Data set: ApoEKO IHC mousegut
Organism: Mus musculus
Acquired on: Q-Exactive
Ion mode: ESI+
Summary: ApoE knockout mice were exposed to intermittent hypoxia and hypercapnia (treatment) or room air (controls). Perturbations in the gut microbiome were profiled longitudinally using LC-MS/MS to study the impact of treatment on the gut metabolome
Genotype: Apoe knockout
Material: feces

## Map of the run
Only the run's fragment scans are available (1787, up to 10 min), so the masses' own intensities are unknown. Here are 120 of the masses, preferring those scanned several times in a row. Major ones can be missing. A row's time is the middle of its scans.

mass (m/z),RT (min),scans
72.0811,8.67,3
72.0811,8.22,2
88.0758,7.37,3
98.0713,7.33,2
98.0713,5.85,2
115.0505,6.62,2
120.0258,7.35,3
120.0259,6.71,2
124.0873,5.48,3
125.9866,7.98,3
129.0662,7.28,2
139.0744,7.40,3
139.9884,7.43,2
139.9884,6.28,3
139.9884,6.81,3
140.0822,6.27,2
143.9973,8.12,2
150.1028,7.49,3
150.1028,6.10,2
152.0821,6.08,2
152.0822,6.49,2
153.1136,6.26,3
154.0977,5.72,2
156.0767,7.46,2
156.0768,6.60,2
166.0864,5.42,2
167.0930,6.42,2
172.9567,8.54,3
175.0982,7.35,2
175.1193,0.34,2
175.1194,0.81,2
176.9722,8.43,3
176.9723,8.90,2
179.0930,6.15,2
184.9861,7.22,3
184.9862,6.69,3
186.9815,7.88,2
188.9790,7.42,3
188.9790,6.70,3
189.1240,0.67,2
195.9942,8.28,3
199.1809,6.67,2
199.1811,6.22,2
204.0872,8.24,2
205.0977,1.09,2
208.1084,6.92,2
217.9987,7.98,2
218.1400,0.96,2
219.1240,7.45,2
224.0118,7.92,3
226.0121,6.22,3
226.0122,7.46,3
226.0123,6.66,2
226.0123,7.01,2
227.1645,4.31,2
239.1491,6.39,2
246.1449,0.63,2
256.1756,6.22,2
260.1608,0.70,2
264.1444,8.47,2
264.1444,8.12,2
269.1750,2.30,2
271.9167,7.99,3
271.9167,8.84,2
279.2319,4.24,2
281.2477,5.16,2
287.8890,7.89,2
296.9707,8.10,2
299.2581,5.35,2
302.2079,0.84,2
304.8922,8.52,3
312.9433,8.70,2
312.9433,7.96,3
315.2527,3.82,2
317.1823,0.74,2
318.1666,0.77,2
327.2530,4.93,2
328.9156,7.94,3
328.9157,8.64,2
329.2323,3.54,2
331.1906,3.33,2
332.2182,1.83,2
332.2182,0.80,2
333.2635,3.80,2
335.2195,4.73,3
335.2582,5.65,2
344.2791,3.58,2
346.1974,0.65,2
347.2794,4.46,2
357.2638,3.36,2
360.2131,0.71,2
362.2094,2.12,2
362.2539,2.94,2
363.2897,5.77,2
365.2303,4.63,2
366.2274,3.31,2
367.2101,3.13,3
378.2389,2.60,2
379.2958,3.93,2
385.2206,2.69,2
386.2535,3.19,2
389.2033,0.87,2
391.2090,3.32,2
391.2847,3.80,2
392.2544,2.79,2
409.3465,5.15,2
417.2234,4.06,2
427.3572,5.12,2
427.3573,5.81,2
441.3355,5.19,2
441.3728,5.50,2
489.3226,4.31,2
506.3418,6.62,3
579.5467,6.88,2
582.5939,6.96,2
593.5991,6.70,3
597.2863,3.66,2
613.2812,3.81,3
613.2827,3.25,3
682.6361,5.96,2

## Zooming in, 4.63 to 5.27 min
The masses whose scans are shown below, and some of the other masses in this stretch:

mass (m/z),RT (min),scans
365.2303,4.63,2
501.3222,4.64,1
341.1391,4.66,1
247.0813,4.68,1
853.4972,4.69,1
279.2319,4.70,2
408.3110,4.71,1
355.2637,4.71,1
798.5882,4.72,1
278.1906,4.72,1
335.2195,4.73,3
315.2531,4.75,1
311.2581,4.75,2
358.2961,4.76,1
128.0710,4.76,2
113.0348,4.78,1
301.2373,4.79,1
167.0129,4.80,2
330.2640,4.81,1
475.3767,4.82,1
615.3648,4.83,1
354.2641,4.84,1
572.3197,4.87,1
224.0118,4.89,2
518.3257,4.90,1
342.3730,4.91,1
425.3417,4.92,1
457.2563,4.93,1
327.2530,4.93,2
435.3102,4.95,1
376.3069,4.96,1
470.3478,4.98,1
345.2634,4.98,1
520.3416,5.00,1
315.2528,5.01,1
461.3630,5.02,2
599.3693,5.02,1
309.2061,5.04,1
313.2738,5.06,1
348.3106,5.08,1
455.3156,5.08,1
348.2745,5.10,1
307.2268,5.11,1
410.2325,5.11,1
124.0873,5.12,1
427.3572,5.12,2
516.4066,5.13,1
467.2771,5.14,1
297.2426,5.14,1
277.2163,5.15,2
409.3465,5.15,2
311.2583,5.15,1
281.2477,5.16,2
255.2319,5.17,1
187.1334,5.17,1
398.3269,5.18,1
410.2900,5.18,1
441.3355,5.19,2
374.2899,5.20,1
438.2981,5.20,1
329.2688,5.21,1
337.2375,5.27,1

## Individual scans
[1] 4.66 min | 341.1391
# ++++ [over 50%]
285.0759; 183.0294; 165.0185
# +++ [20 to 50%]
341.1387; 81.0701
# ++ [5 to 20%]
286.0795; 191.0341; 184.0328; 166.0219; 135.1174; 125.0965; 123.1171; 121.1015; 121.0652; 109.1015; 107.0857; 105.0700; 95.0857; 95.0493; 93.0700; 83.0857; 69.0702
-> Likely 6-Prenylnaringenin, CC(C)=CCc1c(O)cc2c(c1O)C(=O)CC(c1ccc(O)cc1)O2 or a close isomer (C20H20O5, [M+H]+).
Peak formulas, by exact mass:
  341.1387 C20H21O5+ precursor
  285.0759 C16H13O5+
  191.0341 C10H7O4+
  183.0294 C8H7O5+
  165.0185 C8H5O4+
  135.1174 C10H15+
  125.0965 C8H13O+
  123.1171 C9H15+
  121.1015 C9H13+
  121.0652 C8H9O+
  109.1015 C8H13+
  107.0857 C8H11+
  105.0700 C8H9+
  95.0857 C7H11+
  95.0493 C6H7O+
  93.0700 C7H9+
  83.0857 C6H11+
  81.0701 C6H9+
  69.0702 C5H9+

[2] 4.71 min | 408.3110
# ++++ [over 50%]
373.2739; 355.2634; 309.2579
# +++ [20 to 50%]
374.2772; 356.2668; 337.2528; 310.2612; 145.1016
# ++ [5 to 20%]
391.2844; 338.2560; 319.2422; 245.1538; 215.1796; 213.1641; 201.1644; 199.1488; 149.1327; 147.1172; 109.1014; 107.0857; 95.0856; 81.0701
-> Formula C24H38O4, ion [M+NH4]+. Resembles 12-Ketolithocholic acid (CC(CCC(=O)O)C1CCC2C3CCC4CC(O)CCC4(C)C3CC(=O)C12C) but not peak for peak; possibly an isomer.
Peak formulas, by exact mass:
  391.2844 C24H39O4+
  373.2739 C24H37O3+
  355.2634 C24H35O2+
  337.2528 C24H33O+
  309.2579 C23H33+
  215.1796 C16H23+
  213.1641 C16H21+
  201.1644 C15H21+
  199.1488 C15H19+
  149.1327 C11H17+
  147.1172 C11H15+
  145.1016 C11H13+
  109.1014 C8H13+
  107.0857 C8H11+
  95.0856 C7H11+
  81.0701 C6H9+

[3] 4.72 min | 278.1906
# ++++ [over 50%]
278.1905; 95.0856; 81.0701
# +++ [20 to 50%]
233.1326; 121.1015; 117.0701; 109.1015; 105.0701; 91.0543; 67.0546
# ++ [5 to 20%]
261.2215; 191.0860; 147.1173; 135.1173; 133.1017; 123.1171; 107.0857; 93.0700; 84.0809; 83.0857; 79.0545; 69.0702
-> Ion formula C20H24N+; adduct and structure open. Class: Dibenzocycloheptenes.
Peak formulas, by exact mass:
  278.1905 C20H24N+ precursor
  233.1326 C18H17+
  191.0860 C15H11+
  147.1173 C11H15+
  135.1173 C10H15+
  133.1017 C10H13+
  123.1171 C9H15+
  121.1015 C9H13+
  117.0701 C9H9+
  109.1015 C8H13+
  107.0857 C8H11+
  105.0701 C8H9+
  95.0856 C7H11+
  93.0700 C7H9+
  91.0543 C7H7+
  84.0809 C5H10N+
  83.0857 C6H11+
  81.0701 C6H9+
  79.0545 C6H7+
  69.0702 C5H9+
  67.0546 C5H7+

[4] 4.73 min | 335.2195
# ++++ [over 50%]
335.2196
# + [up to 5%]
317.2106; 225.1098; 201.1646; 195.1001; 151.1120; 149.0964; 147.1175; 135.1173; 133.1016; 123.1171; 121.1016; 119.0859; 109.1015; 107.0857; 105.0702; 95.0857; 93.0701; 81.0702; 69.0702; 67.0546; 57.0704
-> Ion C18H32NaO4+, likely [M+Na]+ of C18H32O4; structure open.
Peak formulas, by exact mass:
  335.2196 C18H32NaO4+ precursor
  225.1098 C10H18NaO4+
  201.1646 C15H21+
  195.1001 C9H16NaO3+
  151.1120 C10H15O+
  149.0964 C10H13O+
  147.1175 C11H15+
  135.1173 C10H15+
  133.1016 C10H13+
  123.1171 C9H15+
  121.1016 C9H13+
  119.0859 C9H11+
  109.1015 C8H13+
  107.0857 C8H11+
  105.0702 C8H9+
  95.0857 C7H11+
  93.0701 C7H9+
  81.0702 C6H9+
  69.0702 C5H9+
  67.0546 C5H7+
  57.0704 C4H9+

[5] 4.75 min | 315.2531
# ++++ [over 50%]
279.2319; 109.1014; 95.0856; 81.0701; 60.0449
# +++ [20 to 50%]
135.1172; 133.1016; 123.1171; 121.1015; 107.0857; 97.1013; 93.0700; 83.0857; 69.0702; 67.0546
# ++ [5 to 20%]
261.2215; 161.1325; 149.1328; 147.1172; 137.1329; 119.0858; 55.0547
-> Tentatively the lipid FA 18:1;O2 (C18H34O4, [M+H]+).
Peak formulas, by exact mass:
  279.2319 C18H31O2+
  261.2215 C18H29O+
  161.1325 C12H17+
  149.1328 C11H17+
  147.1172 C11H15+
  137.1329 C10H17+
  135.1172 C10H15+
  133.1016 C10H13+
  123.1171 C9H15+
  121.1015 C9H13+
  119.0858 C9H11+
  109.1014 C8H13+
  107.0857 C8H11+
  97.1013 C7H13+
  95.0856 C7H11+
  93.0700 C7H9+
  83.0857 C6H11+
  81.0701 C6H9+
  69.0702 C5H9+
  67.0546 C5H7+
  55.0547 C4H7+

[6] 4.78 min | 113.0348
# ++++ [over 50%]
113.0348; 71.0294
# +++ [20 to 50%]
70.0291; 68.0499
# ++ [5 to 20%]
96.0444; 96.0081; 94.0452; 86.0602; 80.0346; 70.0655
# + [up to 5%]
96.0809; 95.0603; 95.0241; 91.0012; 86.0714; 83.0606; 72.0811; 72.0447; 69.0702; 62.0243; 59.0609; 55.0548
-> Ion formula C4H5N2O2+; adduct and structure open.

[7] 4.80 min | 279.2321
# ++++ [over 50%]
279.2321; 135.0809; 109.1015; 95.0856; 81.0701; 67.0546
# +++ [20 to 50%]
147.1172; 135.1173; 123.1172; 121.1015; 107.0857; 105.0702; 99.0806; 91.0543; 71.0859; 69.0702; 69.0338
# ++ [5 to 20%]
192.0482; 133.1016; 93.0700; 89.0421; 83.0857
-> Appears at about the same time as scan 5, and together they fit one molecule, C18H34O4, as [M+H]+ there and [M+H-2H2O]+ here. That would make the ion C18H31O2+.
Peak formulas, by exact mass:
  279.2321 C18H31O2+ precursor
  147.1172 C11H15+
  135.1173 C10H15+
  135.0809 C9H11O+
  133.1016 C10H13+
  123.1172 C9H15+
  121.1015 C9H13+
  109.1015 C8H13+
  107.0857 C8H11+
  105.0702 C8H9+
  99.0806 C6H11O+
  95.0856 C7H11+
  93.0700 C7H9+
  91.0543 C7H7+
  83.0857 C6H11+
  81.0701 C6H9+
  71.0859 C5H11+
  69.0702 C5H9+
  69.0338 C4H5O+
  67.0546 C5H7+

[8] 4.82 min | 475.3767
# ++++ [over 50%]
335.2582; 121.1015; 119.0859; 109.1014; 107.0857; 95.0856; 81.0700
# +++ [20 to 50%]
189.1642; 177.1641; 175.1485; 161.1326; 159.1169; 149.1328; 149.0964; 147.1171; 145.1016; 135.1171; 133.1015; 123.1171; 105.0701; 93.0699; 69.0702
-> Fragments with one fitting formula: 161.1326 C12H17+, 159.1169 C12H15+, 149.1328 C11H17+, 149.0964 C10H13O+, 147.1171 C11H15+, 145.1016 C11H13+, 135.1171 C10H15+, 133.1015 C10H13+, 123.1171 C9H15+, 121.1015 C9H13+, 119.0859 C9H11+, 109.1014 C8H13+, 107.0857 C8H11+, 105.0701 C8H9+, 95.0856 C7H11+, 93.0699 C7H9+, 81.0700 C6H9+, 69.0702 C5H9+. Formula: undetermined. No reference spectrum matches.

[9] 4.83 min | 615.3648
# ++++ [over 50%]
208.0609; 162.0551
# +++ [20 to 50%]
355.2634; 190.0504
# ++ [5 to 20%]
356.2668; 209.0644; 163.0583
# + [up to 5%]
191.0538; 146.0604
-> Best ion formula, uncertain: C34H51N2O8+.
Peak formulas, by exact mass:
  355.2634 C24H35O2+
  208.0609 C10H10NO4+
  190.0504 C10H8NO3+
  162.0551 C9H8NO2+

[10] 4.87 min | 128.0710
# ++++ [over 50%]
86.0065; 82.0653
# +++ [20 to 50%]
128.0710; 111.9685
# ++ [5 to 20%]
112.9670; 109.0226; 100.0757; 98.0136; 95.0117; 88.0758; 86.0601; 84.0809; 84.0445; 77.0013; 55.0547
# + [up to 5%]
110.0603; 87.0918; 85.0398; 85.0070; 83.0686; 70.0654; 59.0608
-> Best ion formula, uncertain: C6H10NO2+. Much of the strong signal is not assigned to this ion.

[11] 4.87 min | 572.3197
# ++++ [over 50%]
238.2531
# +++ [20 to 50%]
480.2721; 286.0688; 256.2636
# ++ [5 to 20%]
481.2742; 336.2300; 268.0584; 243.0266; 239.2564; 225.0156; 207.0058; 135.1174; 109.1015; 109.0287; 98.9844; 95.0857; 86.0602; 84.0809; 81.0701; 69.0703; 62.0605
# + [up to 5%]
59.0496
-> Fragments with one fitting formula: 135.1174 C10H15+, 109.1015 C8H13+, 109.0287 C6H5O2+, 95.0857 C7H11+, 86.0602 C4H8NO+, 84.0809 C5H10N+, 81.0701 C6H9+, 69.0703 C5H9+, 62.0605 C2H8NO+. Tentative formulas, best first: C25H51NO11P+, score 0.40; C30H47NNaO8+, score 0.09. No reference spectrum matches.

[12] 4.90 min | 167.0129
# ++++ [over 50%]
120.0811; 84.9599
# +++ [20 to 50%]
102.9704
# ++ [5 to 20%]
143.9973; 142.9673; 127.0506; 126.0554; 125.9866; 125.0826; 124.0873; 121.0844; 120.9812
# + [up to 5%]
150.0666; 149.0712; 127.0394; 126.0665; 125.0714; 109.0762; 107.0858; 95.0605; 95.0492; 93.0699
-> Reads as calcium adduct ion (CaC5H7N2O2+). A better scan would help confirm this.

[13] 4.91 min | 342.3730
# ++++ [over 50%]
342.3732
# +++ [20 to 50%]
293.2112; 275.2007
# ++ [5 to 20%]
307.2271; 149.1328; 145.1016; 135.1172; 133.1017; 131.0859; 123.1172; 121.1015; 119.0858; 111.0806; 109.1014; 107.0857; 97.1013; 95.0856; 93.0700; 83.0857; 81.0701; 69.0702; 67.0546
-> Best ion formula, uncertain: C22H48NO+. A better scan would help confirm this.

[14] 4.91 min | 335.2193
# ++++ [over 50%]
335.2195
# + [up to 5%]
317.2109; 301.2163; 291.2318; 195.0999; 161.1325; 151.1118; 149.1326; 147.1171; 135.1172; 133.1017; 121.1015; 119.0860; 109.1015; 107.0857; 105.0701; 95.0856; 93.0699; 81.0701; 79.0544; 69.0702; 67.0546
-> Best ion formula, uncertain: C18H32NaO4+.
Peak formulas, by exact mass:
  335.2195 C18H32NaO4+ precursor
  195.0999 C9H16NaO3+
  161.1325 C12H17+
  151.1118 C10H15O+
  149.1326 C11H17+
  147.1171 C11H15+
  135.1172 C10H15+
  133.1017 C10H13+
  121.1015 C9H13+
  119.0860 C9H11+
  109.1015 C8H13+
  107.0857 C8H11+
  105.0701 C8H9+
  95.0856 C7H11+
  93.0699 C7H9+
  81.0701 C6H9+
  79.0544 C6H7+
  69.0702 C5H9+
  67.0546 C5H7+

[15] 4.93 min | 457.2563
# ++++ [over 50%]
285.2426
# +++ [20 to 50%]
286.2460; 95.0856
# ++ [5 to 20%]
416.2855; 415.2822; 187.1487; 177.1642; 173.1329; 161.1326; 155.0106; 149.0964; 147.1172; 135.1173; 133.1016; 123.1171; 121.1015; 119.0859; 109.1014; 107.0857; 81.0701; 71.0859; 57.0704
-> Tentatively the lipid LPG 14:0 (C20H41O9P, [M+H]+).
Peak formulas, by exact mass:
  285.2426 C17H33O3+
  187.1487 C14H19+
  177.1642 C13H21+
  173.1329 C13H17+
  161.1326 C12H17+
  155.0106 C3H8O5P+
  149.0964 C10H13O+
  147.1172 C11H15+
  135.1173 C10H15+
  133.1016 C10H13+
  123.1171 C9H15+
  121.1015 C9H13+
  119.0859 C9H11+
  109.1014 C8H13+
  107.0857 C8H11+
  95.0856 C7H11+
  81.0701 C6H9+
  71.0859 C5H11+
  57.0704 C4H9+

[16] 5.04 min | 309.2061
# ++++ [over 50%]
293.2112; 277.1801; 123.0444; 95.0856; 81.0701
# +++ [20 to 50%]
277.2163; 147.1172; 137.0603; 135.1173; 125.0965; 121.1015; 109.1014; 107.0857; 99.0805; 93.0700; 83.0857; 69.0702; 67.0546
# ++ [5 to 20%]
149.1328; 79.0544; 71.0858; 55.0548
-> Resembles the [M+H]+ spectrum of FA 18:4 (m/z 277.2162); the precursor differs by +O2. That gives C18H28O4 ([M+H]+). The scaffold is a hypothesis.
Peak formulas, by exact mass:
  149.1328 C11H17+
  147.1172 C11H15+
  137.0603 C8H9O2+
  135.1173 C10H15+
  123.0444 C7H7O2+
  121.1015 C9H13+
  109.1014 C8H13+
  107.0857 C8H11+
  95.0856 C7H11+
  93.0700 C7H9+
  83.0857 C6H11+
  81.0701 C6H9+
  79.0544 C6H7+
  71.0858 C5H11+
  69.0702 C5H9+
  67.0546 C5H7+
  55.0548 C4H7+

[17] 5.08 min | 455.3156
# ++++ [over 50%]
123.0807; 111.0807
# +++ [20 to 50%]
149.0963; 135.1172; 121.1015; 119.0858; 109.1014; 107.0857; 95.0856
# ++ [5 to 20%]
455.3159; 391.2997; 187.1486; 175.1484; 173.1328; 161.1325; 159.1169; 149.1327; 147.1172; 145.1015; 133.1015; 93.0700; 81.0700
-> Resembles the [M+H-H2O]+ spectrum of enoxolone (CC1(C(=O)O)CCC2(C)CCC3(C)C(=CC(=O)C4C5(C)CCC(O)C(C)(C)C5CCC43C)C2C1, m/z 453.3363); the precursor differs by +O -CH2. Ion formula C29H43O4+. The scaffold is a hypothesis.
Peak formulas, by exact mass:
  455.3159 C29H43O4+ precursor
  187.1486 C14H19+
  175.1484 C13H19+
  173.1328 C13H17+
  161.1325 C12H17+
  159.1169 C12H15+
  149.1327 C11H17+
  149.0963 C10H13O+
  147.1172 C11H15+
  145.1015 C11H13+
  135.1172 C10H15+
  133.1015 C10H13+
  123.0807 C8H11O+
  121.1015 C9H13+
  119.0858 C9H11+
  111.0807 C7H11O+
  109.1014 C8H13+
  107.0857 C8H11+
  95.0856 C7H11+
  93.0700 C7H9+
  81.0700 C6H9+

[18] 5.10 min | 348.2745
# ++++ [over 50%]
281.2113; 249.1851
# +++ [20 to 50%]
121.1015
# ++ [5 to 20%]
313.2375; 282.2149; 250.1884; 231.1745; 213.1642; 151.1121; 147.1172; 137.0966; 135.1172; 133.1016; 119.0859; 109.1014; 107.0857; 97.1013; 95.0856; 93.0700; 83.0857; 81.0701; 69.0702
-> Ion C18H38NO5+, likely [M+NH4]+ of C18H34O5; structure open. Class: Fatty Acyls.
Peak formulas, by exact mass:
  313.2375 C18H33O4+
  281.2113 C17H29O3+
  249.1851 C16H25O2+
  231.1745 C16H23O+
  151.1121 C10H15O+
  147.1172 C11H15+
  137.0966 C9H13O+
  135.1172 C10H15+
  133.1016 C10H13+
  121.1015 C9H13+
  119.0859 C9H11+
  109.1014 C8H13+
  107.0857 C8H11+
  97.1013 C7H13+
  95.0856 C7H11+
  93.0700 C7H9+
  83.0857 C6H11+
  81.0701 C6H9+
  69.0702 C5H9+
Candidates for C18H34O5 [M+NH4]+, with the chance of each:
  0.11 COC(=O)CCCCCCCC(O)CCCCCCC(=O)OC (in silico)
  0.03 COC(=O)CCCCCCCCC(O)CCCCCC(=O)OC (in silico)
  0.86 other

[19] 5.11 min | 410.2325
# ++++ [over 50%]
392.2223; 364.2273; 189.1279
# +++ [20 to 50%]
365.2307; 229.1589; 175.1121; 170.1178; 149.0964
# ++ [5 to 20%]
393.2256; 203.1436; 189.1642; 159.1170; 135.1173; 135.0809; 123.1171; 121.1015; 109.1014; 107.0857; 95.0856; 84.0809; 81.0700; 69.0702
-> Ion formula C25H32NO4+; adduct and structure open.
Peak formulas, by exact mass:
  392.2223 C25H30NO3+
  364.2273 C24H30NO2+
  229.1589 C16H21O+
  203.1436 C14H19O+
  189.1642 C14H21+
  189.1279 C13H17O+
  175.1121 C12H15O+
  170.1178 C9H16NO2+
  159.1170 C12H15+
  149.0964 C10H13O+
  135.1173 C10H15+
  135.0809 C9H11O+
  123.1171 C9H15+
  121.1015 C9H13+
  109.1014 C8H13+
  107.0857 C8H11+
  95.0856 C7H11+
  84.0809 C5H10N+
  81.0700 C6H9+
  69.0702 C5H9+

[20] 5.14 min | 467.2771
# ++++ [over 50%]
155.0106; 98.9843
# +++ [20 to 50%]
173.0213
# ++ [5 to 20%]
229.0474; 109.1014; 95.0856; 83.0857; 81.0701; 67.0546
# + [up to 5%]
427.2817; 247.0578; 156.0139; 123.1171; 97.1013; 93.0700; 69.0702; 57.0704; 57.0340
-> Ion formula C22H44O8P+; adduct and structure open. Class: Glycerophospholipids.
Peak formulas, by exact mass:
  229.0474 C6H14O7P+
  173.0213 C3H10O6P+
  155.0106 C3H8O5P+
  109.1014 C8H13+
  98.9843 H4O4P+
  95.0856 C7H11+
  83.0857 C6H11+
  81.0701 C6H9+
  69.0702 C5H9+
  67.0546 C5H7+

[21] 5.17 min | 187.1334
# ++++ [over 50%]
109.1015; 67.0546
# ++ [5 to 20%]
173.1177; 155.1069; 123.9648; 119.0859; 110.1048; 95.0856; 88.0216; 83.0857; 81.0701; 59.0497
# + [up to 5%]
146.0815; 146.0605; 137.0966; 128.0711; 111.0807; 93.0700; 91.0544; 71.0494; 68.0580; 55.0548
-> Ion C10H19O3+, likely [M+H]+ of C10H18O3; structure open.
Peak formulas, by exact mass:
  173.1177 C9H17O3+
  155.1069 C9H15O2+
  137.0966 C9H13O+
  119.0859 C9H11+
  109.1015 C8H13+
  95.0856 C7H11+
  83.0857 C6H11+
  81.0701 C6H9+
  67.0546 C5H7+
  59.0497 C3H7O+
Candidates for C10H18O3 [M+H]+, with the chance of each:
  0.33 Methyl 9-oxononanoate, COC(=O)CCCCCCCC=O
  0.67 other

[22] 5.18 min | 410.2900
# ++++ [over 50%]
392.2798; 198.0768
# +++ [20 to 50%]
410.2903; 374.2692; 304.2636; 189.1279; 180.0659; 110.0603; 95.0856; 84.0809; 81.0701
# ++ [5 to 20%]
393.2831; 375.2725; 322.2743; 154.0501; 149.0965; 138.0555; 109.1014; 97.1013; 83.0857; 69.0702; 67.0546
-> Ion formula C23H40NO5+; adduct and structure open.
Peak formulas, by exact mass:
  410.2903 C23H40NO5+ precursor
  392.2798 C23H38NO4+
  374.2692 C23H36NO3+
  322.2743 C20H36NO2+
  304.2636 C20H34NO+
  198.0768 C9H12NO4+
  189.1279 C13H17O+
  180.0659 C9H10NO3+
  154.0501 C7H8NO3+
  149.0965 C10H13O+
  138.0555 C7H8NO2+
  110.0603 C6H8NO+
  109.1014 C8H13+
  97.1013 C7H13+
  95.0856 C7H11+
  84.0809 C5H10N+
  83.0857 C6H11+
  81.0701 C6H9+
  69.0702 C5H9+
  67.0546 C5H7+

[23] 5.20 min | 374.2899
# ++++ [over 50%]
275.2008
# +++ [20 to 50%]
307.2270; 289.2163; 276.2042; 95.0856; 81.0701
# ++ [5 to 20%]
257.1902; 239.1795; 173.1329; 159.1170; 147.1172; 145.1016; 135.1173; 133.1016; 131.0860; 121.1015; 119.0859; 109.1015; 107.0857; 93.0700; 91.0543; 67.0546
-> Ion C20H40NO5+, likely [M+NH4]+ of C20H36O5; structure open.
Peak formulas, by exact mass:
  307.2270 C19H31O3+
  289.2163 C19H29O2+
  275.2008 C18H27O2+
  257.1902 C18H25O+
  173.1329 C13H17+
  159.1170 C12H15+
  147.1172 C11H15+
  145.1016 C11H13+
  135.1173 C10H15+
  133.1016 C10H13+
  131.0860 C10H11+
  121.1015 C9H13+
  119.0859 C9H11+
  109.1015 C8H13+
  107.0857 C8H11+
  95.0856 C7H11+
  93.0700 C7H9+
  91.0543 C7H7+
  81.0701 C6H9+
  67.0546 C5H7+

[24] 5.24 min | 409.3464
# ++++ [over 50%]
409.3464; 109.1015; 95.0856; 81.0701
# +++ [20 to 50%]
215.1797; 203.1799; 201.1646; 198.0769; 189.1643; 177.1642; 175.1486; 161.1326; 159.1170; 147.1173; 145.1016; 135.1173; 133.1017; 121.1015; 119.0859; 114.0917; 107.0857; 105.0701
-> Ion formula C29H45O+; adduct and structure open.
Peak formulas, by exact mass:
  409.3464 C29H45O+ precursor
  215.1797 C16H23+
  203.1799 C15H23+
  201.1646 C15H21+
  189.1643 C14H21+
  177.1642 C13H21+
  175.1486 C13H19+
  161.1326 C12H17+
  159.1170 C12H15+
  147.1173 C11H15+
  145.1016 C11H13+
  135.1173 C10H15+
  133.1017 C10H13+
  121.1015 C9H13+
  119.0859 C9H11+
  109.1015 C8H13+
  107.0857 C8H11+
  105.0701 C8H9+
  95.0856 C7H11+
  81.0701 C6H9+

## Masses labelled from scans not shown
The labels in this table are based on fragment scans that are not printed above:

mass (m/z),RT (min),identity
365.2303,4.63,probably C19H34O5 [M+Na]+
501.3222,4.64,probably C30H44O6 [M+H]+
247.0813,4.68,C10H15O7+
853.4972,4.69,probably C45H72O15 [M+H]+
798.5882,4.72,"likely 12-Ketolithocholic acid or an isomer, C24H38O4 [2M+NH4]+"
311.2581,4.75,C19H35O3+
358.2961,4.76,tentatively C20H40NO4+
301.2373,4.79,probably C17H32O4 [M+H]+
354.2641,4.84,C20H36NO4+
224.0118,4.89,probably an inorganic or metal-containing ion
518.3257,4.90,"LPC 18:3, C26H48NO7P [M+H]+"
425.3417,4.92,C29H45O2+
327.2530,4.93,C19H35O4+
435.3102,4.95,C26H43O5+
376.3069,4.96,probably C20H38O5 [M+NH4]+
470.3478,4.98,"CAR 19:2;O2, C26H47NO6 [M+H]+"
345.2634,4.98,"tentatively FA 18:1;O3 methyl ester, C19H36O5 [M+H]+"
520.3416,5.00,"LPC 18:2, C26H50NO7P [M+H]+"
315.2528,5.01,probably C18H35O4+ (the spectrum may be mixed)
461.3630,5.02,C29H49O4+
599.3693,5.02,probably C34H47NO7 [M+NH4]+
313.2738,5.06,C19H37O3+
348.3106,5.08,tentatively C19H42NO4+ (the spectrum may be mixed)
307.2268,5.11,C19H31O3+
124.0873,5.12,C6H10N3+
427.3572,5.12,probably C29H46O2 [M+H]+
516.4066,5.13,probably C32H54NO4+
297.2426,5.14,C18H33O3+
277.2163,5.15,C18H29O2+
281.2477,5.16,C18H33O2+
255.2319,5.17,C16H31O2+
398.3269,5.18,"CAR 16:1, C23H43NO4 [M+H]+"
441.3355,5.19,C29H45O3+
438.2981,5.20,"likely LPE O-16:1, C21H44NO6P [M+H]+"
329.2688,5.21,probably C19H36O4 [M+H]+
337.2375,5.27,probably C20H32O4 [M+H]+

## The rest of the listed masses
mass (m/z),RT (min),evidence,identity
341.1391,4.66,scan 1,"likely 6-Prenylnaringenin or an isomer, C20H20O5 [M+H]+"
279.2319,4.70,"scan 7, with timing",probably [M+H-2H2O]+ of the molecule that gives 315.2531 (tentatively FA 18:1;O2)
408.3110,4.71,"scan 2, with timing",probably [M+NH4]+ of the molecule that gives 798.5882 (likely 12-Ketolithocholic acid or an isomer)
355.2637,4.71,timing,probably [M+H-2H2O]+ of the molecule that gives 798.5882 (likely 12-Ketolithocholic acid or an isomer)
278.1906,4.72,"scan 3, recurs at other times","C20H24N+ (perhaps background, or a peak's tail)"
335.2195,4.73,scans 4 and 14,probably C18H32O4 [M+Na]+
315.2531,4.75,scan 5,"tentatively FA 18:1;O2, C18H34O4 [M+H]+"
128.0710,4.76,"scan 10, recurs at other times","tentatively C6H10NO2+ (the spectrum may be mixed) (perhaps background, or a peak's tail)"
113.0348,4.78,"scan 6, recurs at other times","probably C4H5N2O2+ (perhaps background, or a peak's tail)"
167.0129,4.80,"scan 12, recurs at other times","probably a calcium adduct ion (perhaps background, or a peak's tail)"
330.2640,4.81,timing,probably [M+NH4]+ of the molecule that gives 335.2195 (C18H32O4)
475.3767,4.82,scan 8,unassigned
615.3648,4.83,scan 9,tentatively C34H51N2O8+
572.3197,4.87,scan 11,unassigned
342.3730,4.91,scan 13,tentatively C22H48NO+
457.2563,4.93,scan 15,"tentatively LPG 14:0, C20H41O9P [M+H]+"
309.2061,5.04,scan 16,probably C18H28O4 [M+H]+
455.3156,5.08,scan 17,C29H43O4+
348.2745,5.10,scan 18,probably C18H34O5 [M+NH4]+
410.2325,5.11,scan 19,C25H32NO4+
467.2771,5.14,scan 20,C22H44O8P+
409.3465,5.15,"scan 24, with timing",probably [M+H-H2O]+ of the molecule that gives 427.3572 (C29H46O2)
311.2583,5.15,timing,probably [M+H-H2O]+ of the molecule that gives 329.2688 (C19H36O4)
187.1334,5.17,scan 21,probably C10H18O3 [M+H]+
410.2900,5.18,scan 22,C23H40NO5+
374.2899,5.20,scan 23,probably C20H36O5 [M+NH4]+

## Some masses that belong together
- At 4.72 min, 3 masses probably come from one molecule, likely 12-Ketolithocholic acid or an isomer (C24H38O4): 798.5882 [2M+NH4]+, 408.3110 [M+NH4]+ and 355.2637 [M+H-2H2O]+.
- At 4.73 min, 2 masses probably come from one molecule, C18H32O4: 335.2195 [M+Na]+ and 330.2640 [M+NH4]+.
- At 4.75 min, 2 masses probably come from one molecule, tentatively FA 18:1;O2 (C18H34O4): 315.2531 [M+H]+ and 279.2319 [M+H-2H2O]+.
- At 5.12 min, 2 masses probably come from one molecule, C29H46O2: 427.3572 [M+H]+ and 409.3465 [M+H-H2O]+.
- At 5.21 min, 2 masses probably come from one molecule, C19H36O4: 329.2688 [M+H]+ and 311.2583 [M+H-H2O]+.